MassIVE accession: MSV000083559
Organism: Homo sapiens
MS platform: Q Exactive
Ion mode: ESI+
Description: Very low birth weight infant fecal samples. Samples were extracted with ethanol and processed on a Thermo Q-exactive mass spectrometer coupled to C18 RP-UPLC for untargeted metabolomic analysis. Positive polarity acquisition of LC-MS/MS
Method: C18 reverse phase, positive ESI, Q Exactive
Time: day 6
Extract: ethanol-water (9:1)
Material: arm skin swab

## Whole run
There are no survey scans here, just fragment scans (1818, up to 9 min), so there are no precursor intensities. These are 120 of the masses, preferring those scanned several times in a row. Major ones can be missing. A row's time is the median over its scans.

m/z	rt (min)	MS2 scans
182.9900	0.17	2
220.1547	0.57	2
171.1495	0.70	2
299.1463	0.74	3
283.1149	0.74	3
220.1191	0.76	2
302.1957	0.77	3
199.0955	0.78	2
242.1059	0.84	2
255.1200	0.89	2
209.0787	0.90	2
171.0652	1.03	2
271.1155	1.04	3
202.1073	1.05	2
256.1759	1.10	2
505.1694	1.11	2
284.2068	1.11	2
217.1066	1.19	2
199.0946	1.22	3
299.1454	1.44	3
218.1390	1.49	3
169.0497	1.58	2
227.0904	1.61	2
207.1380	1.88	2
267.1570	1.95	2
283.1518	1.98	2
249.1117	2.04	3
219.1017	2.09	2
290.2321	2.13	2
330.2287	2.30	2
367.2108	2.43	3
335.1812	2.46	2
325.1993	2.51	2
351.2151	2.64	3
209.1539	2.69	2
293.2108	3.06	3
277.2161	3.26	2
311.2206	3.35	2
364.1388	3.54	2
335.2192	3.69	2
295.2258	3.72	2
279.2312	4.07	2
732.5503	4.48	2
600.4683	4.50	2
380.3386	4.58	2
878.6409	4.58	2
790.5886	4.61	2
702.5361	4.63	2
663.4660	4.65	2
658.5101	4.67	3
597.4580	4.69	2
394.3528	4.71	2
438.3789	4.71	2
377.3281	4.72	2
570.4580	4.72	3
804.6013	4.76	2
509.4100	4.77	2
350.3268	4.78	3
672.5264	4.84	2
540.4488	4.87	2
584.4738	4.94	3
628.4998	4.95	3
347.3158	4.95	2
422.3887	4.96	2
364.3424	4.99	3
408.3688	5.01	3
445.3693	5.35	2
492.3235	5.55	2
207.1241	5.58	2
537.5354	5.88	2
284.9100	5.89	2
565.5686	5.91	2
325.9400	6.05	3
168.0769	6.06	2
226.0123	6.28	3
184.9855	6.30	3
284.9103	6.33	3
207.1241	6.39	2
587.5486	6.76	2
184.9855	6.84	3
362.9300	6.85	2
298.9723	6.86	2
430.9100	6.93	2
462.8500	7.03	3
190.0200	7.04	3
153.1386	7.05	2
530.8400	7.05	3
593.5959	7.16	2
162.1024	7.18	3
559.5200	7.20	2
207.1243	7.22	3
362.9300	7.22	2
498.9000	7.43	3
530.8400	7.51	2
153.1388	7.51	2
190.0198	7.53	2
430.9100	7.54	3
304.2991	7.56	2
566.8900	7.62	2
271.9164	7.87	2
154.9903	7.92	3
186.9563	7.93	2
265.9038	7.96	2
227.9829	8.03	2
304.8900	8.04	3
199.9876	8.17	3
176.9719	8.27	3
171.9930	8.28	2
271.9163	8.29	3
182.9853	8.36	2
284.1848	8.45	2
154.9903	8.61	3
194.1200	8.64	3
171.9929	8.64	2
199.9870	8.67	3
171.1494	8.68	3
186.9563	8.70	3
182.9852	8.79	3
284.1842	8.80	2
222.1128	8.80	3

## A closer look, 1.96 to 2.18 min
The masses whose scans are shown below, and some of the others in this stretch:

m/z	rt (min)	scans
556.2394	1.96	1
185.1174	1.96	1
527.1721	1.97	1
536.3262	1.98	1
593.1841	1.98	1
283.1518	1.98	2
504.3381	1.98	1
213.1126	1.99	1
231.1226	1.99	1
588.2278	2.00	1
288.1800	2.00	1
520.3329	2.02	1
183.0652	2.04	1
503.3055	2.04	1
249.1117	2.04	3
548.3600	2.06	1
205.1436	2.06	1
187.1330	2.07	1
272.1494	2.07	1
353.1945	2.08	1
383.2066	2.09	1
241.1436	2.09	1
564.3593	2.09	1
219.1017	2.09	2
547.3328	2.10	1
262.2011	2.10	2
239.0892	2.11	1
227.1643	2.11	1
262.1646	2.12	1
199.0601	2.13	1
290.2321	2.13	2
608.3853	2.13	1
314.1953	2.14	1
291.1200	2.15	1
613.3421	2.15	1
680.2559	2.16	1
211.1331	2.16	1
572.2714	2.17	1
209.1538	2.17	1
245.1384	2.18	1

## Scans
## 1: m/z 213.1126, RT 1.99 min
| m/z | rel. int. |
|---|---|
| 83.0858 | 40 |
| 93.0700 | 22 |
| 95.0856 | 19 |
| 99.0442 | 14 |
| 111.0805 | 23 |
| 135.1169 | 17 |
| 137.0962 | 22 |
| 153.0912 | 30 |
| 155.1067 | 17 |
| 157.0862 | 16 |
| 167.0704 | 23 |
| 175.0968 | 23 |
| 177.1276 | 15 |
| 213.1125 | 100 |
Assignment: The ion is C11H17O4+. Confidence 0.99.
Peak assignments:
213.1125: C11H17O4+ precursor
175.0968: C8H15O4+
167.0704: C9H11O3+
157.0862: C8H13O3+
155.1067: C9H15O2+
153.0912: C9H13O2+
137.0962: C9H13O+
135.1169: C10H15+
111.0805: C7H11O+
99.0442: C5H7O2+
95.0856: C7H11+
93.0700: C7H9+
83.0858: C6H11+

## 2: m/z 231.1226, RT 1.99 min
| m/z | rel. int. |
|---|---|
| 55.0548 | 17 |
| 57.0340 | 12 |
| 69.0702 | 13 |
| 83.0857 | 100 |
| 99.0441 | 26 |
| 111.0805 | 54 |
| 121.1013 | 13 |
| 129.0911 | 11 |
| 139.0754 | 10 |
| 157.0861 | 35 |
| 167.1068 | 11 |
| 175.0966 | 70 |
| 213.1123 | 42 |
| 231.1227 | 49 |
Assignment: Ion C11H19O5+, likely [M+H]+ of C11H18O5; structure open. Confidence 0.89.
Structure candidates for C11H18O5 [M+H]+, most likely first:
28% 8-(oxiran-2-ylmethoxy)-8-oxooctanoic acid, O=C(O)CCCCCCC(=O)OCC1CO1
72% none of these
Peak assignments:
231.1227: C11H19O5+ precursor
213.1123: C11H17O4+
175.0966: C8H15O4+
167.1068: C10H15O2+
157.0861: C8H13O3+
139.0754: C8H11O2+
129.0911: C7H13O2+
121.1013: C9H13+
111.0805: C7H11O+
99.0441: C5H7O2+
83.0857: C6H11+
69.0702: C5H9+
57.0340: C3H5O+
55.0548: C4H7+

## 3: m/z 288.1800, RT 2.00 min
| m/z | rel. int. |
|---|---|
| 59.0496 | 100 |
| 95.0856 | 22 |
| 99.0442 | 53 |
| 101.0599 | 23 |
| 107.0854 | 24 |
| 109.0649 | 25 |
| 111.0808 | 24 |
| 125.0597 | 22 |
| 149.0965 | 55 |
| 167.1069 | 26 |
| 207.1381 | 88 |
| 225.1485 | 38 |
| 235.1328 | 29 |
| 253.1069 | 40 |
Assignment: The ion is C14H26NO5+. Confidence 1.00.
Peak assignments:
235.1328: C14H19O3+
225.1485: C13H21O3+
207.1381: C13H19O2+
167.1069: C10H15O2+
149.0965: C10H13O+
125.0597: C7H9O2+
111.0808: C7H11O+
109.0649: C7H9O+
107.0854: C8H11+
101.0599: C5H9O2+
99.0442: C5H7O2+
95.0856: C7H11+
59.0496: C3H7O+

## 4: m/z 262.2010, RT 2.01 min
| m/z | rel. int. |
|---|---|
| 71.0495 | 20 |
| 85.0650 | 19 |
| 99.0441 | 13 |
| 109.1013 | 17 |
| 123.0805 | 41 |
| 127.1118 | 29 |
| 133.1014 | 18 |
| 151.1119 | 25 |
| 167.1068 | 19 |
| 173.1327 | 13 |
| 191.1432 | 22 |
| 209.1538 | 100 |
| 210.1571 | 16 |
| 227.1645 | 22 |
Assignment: Ion C13H28NO4+, likely [M+NH4]+ of C13H24O4; structure open. Confidence 0.90.
Peak assignments:
227.1645: C13H23O3+
209.1538: C13H21O2+
191.1432: C13H19O+
173.1327: C13H17+
167.1068: C10H15O2+
151.1119: C10H15O+
133.1014: C10H13+
127.1118: C8H15O+
123.0805: C8H11O+
109.1013: C8H13+
99.0441: C5H7O2+
85.0650: C5H9O+
71.0495: C4H7O+

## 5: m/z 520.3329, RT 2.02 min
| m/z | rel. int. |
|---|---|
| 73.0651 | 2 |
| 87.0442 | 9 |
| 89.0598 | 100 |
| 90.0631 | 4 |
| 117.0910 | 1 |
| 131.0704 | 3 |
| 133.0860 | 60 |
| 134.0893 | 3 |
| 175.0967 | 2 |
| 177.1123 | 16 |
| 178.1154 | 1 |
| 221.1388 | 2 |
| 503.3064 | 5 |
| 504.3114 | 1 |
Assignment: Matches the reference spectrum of undecaethylene glycol. Formula C22H46O12, ion [M+NH4]+, structure OCCOCCOCCOCCOCCOCCOCCOCCOCCOCCOCCO. Compound class: Organic oxygen compounds > Organooxygen compounds.
Peak assignments:
503.3064: C22H47O12+
221.1388: C10H21O5+ (*CCOCCOCCOCCOCCO)
177.1123: C8H17O4+ (*CCOCCOCCOCCO)
175.0967: C8H15O4+
133.0860: C6H13O3+ (*CCOCCOCCO)
131.0704: C6H11O3+
89.0598: C4H9O2+ (*CCOCCO)
87.0442: C4H7O2+
73.0651: C4H9O+

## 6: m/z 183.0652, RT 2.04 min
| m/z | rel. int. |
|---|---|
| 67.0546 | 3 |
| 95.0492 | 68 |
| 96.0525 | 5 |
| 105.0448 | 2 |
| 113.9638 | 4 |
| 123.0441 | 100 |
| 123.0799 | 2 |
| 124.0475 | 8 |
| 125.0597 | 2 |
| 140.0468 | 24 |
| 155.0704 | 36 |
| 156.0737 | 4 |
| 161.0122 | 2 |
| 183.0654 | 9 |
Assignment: Ion C9H11O4+, likely [M+H]+ of C9H10O4; structure open. Confidence 0.97.
Structure candidates for C9H10O4 [M+H]+, most likely first:
29% Syringaldehyde, COc1cc(C=O)cc(OC)c1O
3% 5-hydroxy-2,4-dimethoxybenzaldehyde, COc1cc(OC)c(C=O)cc1O
3% 4-hydroxy-2,5-dimethoxybenzaldehyde, COc1cc(C=O)c(OC)cc1O
65% none of these
Peak assignments:
183.0654: C9H11O4+ precursor
155.0704: C8H11O3+
140.0468: C7H8O3+•
123.0441: C7H7O2+
95.0492: C6H7O+

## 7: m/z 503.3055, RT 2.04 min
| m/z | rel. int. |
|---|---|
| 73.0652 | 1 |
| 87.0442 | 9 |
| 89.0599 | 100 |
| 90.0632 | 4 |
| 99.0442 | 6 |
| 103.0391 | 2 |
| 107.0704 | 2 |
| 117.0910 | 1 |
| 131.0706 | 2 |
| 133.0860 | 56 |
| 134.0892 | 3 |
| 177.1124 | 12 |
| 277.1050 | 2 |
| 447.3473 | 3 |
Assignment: Appears at about the same time as scan 5, and the two masses fit one molecule, C22H46O12, as [M+NH4]+ there and [M+H]+ here. undecaethylene glycol, C22H46O12, [M+H]+, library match (level 2). SMILES OCCOCCOCCOCCOCCOCCOCCOCCOCCOCCOCCO. Belongs to Organic oxygen compounds / Organooxygen compounds.
Peak assignments:
177.1124: C8H17O4+ (*CCOCCOCCOCCO)
133.0860: C6H13O3+ (*CCOCCOCCO)
131.0706: C6H11O3+
117.0910: C6H13O2+
107.0704: C4H11O3+ (*OCCOCCO)
89.0599: C4H9O2+ (*CCOCCO)
87.0442: C4H7O2+

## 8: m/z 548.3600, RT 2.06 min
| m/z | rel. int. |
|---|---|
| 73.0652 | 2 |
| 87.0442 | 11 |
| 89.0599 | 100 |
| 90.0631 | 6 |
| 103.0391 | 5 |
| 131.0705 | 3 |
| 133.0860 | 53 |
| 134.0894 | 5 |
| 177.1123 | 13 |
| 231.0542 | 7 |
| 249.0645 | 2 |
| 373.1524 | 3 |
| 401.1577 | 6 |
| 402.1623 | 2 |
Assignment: Ion C24H54NO12+, likely [M+NH4]+ of C24H50O12; structure open. Confidence 0.92. Likely class: Organooxygen compounds.
Structure candidates for C24H50O12 [M+NH4]+, most likely first:
13% CCOCCOCCOCCOCCOCCOCCOCCOCCOCCOCCOCCO (in silico)
87% none of these
Peak assignments:
177.1123: C8H17O4+
133.0860: C6H13O3+
103.0391: C4H7O3+
89.0599: C4H9O2+
87.0442: C4H7O2+

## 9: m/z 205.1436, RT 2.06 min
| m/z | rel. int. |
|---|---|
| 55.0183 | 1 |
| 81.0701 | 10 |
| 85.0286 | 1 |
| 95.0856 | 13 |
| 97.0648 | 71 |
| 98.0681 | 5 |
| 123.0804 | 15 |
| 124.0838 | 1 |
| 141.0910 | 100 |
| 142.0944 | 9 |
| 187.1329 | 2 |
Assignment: Ion C10H21O4+, likely [M+H]+ of C10H20O4; structure open. Confidence 0.99.
Peak assignments:
141.0910: C8H13O2+
123.0804: C8H11O+
97.0648: C6H9O+
95.0856: C7H11+
81.0701: C6H9+

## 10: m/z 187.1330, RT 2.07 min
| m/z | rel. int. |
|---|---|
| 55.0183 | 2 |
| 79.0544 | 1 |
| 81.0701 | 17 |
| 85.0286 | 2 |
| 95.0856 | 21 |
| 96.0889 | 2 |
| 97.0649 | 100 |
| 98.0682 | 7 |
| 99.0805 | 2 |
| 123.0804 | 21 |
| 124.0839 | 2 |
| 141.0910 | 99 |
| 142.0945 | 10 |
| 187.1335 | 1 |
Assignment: Appears at about the same time as scan 9, and together they fit one molecule, C10H20O4, as [M+H]+ there and [M+H-H2O]+ here. The ion is then C10H19O3+.
Structure candidates for C10H18O3 [M+H]+, most likely first:
9% ethyl 3-(oxan-3-yl)propanoate, CCOC(=O)CCC1CCCOC1
4% ethyl 2-(2-methyloxan-4-yl)acetate, CCOC(=O)CC1CCOC(C)C1
87% none of these
Peak assignments:
187.1335: C10H19O3+ precursor
141.0910: C8H13O2+
123.0804: C8H11O+
97.0649: C6H9O+
95.0856: C7H11+
81.0701: C6H9+

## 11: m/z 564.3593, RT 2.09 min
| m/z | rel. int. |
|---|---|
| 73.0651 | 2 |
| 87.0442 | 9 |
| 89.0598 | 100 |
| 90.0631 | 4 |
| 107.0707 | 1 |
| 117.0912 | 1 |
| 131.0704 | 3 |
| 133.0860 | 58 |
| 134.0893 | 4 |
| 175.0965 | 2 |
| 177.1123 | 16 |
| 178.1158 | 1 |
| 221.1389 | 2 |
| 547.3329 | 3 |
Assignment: [M+NH4]+, C24H50O13, OCCOCCOCCOCCOCCOCCOCCOCCOCCOCCOCCOCCO, dodecaethylene glycol [level 2]. Class: Organooxygen compounds.
Peak assignments:
547.3329: C24H51O13+
221.1389: C10H21O5+ (*CCOCCOCCOCCOCCO)
177.1123: C8H17O4+ (*CCOCCOCCOCCO)
175.0965: C8H15O4+
133.0860: C6H13O3+ (*CCOCCOCCO)
131.0704: C6H11O3+
117.0912: C6H13O2+
89.0598: C4H9O2+ (*CCOCCO)
87.0442: C4H7O2+
73.0651: C4H9O+

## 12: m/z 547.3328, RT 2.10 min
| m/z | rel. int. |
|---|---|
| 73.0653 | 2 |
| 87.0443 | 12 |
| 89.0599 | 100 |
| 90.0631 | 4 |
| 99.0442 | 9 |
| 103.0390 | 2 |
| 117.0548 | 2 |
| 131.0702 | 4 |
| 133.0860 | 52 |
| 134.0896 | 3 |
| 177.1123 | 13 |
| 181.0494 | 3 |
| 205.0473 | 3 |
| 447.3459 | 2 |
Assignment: Comes out with scan 11, and the two masses fit one molecule, C24H50O13, as [M+NH4]+ there and [M+H]+ here. [M+H]+ of C24H50O13, probably dodecaethylene glycol, OCCOCCOCCOCCOCCOCCOCCOCCOCCOCCOCCOCCO. Confidence 0.83. Likely class: Organooxygen compounds.
Structure candidates for C24H50O13 [M+H]+, most likely first:
83% dodecaethylene glycol, OCCOCCOCCOCCOCCOCCOCCOCCOCCOCCOCCOCCO
17% none of these
Peak assignments:
177.1123: C8H17O4+ (*CCOCCOCCOCCO)
133.0860: C6H13O3+ (*CCOCCOCCO)
99.0442: C5H7O2+
89.0599: C4H9O2+ (*CCOCCO)
87.0443: C4H7O2+

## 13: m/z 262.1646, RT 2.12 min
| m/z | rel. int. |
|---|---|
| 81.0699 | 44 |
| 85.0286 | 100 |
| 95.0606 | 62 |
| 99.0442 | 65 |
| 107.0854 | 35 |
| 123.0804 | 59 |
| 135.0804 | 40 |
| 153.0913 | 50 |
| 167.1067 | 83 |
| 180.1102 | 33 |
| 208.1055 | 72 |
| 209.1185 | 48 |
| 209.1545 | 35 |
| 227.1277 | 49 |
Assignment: Ion C12H24NO5+, likely [M+NH4]+ of C12H20O5; structure open. Confidence 0.95.
Peak assignments:
227.1277: C12H19O4+
209.1185: C12H17O3+
167.1067: C10H15O2+
153.0913: C9H13O2+
135.0804: C9H11O+
123.0804: C8H11O+
107.0854: C8H11+
99.0442: C5H7O2+
85.0286: C4H5O2+
81.0699: C6H9+

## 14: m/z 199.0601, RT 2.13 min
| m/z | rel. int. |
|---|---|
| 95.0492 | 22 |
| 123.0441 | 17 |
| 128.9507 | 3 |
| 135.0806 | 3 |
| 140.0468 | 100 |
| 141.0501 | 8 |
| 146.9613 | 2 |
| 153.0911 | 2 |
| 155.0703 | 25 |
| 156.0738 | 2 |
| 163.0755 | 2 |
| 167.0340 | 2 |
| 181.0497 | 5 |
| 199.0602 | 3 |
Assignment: C9H10O5, seen as [M+H]+. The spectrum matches Syringic acid, COc1cc(C(=O)O)cc(OC)c1O (MSI level 2). Isomers are not excluded.
Peak assignments:
199.0602: C9H11O5+ precursor
181.0497: C9H9O4+
167.0340: C8H7O4+
155.0703: C8H11O3+
140.0468: C7H8O3+•
123.0441: C7H7O2+
95.0492: C6H7O+

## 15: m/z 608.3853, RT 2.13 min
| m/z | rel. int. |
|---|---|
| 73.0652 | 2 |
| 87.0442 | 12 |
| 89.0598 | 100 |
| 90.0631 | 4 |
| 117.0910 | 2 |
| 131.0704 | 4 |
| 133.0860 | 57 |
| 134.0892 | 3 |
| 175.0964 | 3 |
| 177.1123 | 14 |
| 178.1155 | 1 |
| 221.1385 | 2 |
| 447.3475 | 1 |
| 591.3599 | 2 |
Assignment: [M+NH4]+ of C26H54O14. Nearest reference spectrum HO-PEG13-OH, OCCOCCOCCOCCOCCOCCOCCOCCOCCOCCOCCOCCOCCO; the fit is partial, so an isomer is as likely.
Peak assignments:
221.1385: C10H21O5+
177.1123: C8H17O4+
133.0860: C6H13O3+
117.0910: C6H13O2+
89.0598: C4H9O2+
87.0442: C4H7O2+
73.0652: C4H9O+

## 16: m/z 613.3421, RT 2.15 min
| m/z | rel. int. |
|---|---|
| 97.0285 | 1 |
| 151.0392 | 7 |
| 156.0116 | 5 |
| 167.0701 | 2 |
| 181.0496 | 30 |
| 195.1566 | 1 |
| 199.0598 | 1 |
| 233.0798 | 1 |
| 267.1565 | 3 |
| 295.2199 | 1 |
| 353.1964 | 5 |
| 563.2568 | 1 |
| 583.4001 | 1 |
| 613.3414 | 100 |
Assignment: Elutes with scan 15, and together they fit one molecule, C26H54O14, as [M+NH4]+ there and [M+Na]+ here. HO-PEG13-OH, OCCOCCOCCOCCOCCOCCOCCOCCOCCOCCOCCOCCOCCO; C26H54O14, [M+Na]+. No standard was run. Another ion of the same compound would help confirm this. Confidence 0.91.
Peak assignments:
613.3414: C26H54NaO14+ precursor
199.0598: C9H11O5+
181.0496: C9H9O4+
167.0701: C9H11O3+
151.0392: C8H7O3+
97.0285: C5H5O2+

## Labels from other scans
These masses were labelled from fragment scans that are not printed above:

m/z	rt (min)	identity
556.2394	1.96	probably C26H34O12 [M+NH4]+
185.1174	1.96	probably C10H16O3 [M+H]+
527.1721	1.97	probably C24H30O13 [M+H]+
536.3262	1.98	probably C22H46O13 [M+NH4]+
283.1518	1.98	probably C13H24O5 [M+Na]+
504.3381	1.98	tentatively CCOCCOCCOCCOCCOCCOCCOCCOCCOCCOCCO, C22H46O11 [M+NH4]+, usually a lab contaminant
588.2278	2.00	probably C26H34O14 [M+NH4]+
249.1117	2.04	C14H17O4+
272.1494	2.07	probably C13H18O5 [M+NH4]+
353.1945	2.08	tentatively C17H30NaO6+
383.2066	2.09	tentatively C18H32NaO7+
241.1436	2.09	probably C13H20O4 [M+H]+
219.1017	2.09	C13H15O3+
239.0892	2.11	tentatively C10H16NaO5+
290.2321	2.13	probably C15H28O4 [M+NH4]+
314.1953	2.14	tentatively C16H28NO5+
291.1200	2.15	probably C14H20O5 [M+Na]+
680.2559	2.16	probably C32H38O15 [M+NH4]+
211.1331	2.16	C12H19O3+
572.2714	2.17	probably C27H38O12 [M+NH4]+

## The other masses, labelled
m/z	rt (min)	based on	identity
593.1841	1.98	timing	probably [M+Na]+ of the molecule that gives 588.2278 (C26H34O14)
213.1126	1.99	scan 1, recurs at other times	C11H17O4+ (perhaps background, or a peak's tail)
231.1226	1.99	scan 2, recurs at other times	probably C11H18O5 [M+H]+ (perhaps background, or a peak's tail)
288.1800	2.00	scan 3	C14H26NO5+
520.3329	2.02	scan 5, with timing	probably [M+NH4]+ of the molecule that gives 503.3055 (putatively undecaethylene glycol), usually a lab contaminant
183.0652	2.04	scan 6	probably C9H10O4 [M+H]+
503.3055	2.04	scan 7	putatively undecaethylene glycol, C22H46O12 [M+H]+, usually a lab contaminant
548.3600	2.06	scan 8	probably C24H50O12 [M+NH4]+
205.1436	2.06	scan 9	probably C10H20O4 [M+H]+
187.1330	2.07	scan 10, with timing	probably [M+H-H2O]+ of the molecule that gives 205.1436 (C10H20O4)
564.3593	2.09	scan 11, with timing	probably [M+NH4]+ of the molecule that gives 547.3328 (likely dodecaethylene glycol), usually a lab contaminant
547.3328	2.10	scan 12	likely dodecaethylene glycol, C24H50O13 [M+H]+, usually a lab contaminant
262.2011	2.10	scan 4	probably C13H24O4 [M+NH4]+
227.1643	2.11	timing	probably [M+H-H2O]+ of the molecule that gives 262.2011 (C13H24O4)
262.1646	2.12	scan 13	probably C12H20O5 [M+NH4]+
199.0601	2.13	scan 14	putatively Syringic acid, C9H10O5 [M+H]+
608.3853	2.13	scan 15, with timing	probably [M+NH4]+ of the molecule that gives 613.3421 (likely HO-PEG13-OH), usually a lab contaminant
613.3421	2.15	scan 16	likely HO-PEG13-OH, C26H54O14 [M+Na]+, usually a lab contaminant
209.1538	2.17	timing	probably [M+H-2H2O]+ of the molecule that gives 262.2011 (C13H24O4)
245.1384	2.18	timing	probably [M+H]+ of the molecule that gives 262.1646 (C12H20O5)

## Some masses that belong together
- At 2.00 min, 2 masses probably come from one molecule, C26H34O14: 588.2278 [M+NH4]+ and 593.1841 [M+Na]+.
- At 2.04 min, 2 masses probably come from one molecule, putatively undecaethylene glycol (C22H46O12), usually a lab contaminant: 503.3055 [M+H]+ and 520.3329 [M+NH4]+.
- At 2.06 min, 2 masses probably come from one molecule, C10H20O4: 205.1436 [M+H]+ and 187.1330 [M+H-H2O]+.
- At 2.10 min, 2 masses probably come from one molecule, likely dodecaethylene glycol (C24H50O13), usually a lab contaminant: 547.3328 [M+H]+ and 564.3593 [M+NH4]+.
- At 2.10 min, 3 masses probably come from one molecule, C13H24O4: 262.2011 [M+NH4]+, 227.1643 [M+H-H2O]+ and 209.1538 [M+H-2H2O]+.
- At 2.12 min, 2 masses probably come from one molecule, C12H20O5: 262.1646 [M+NH4]+ and 245.1384 [M+H]+.
- At 2.15 min, 2 masses probably come from one molecule, likely HO-PEG13-OH (C26H54O14), usually a lab contaminant: 613.3421 [M+Na]+ and 608.3853 [M+NH4]+.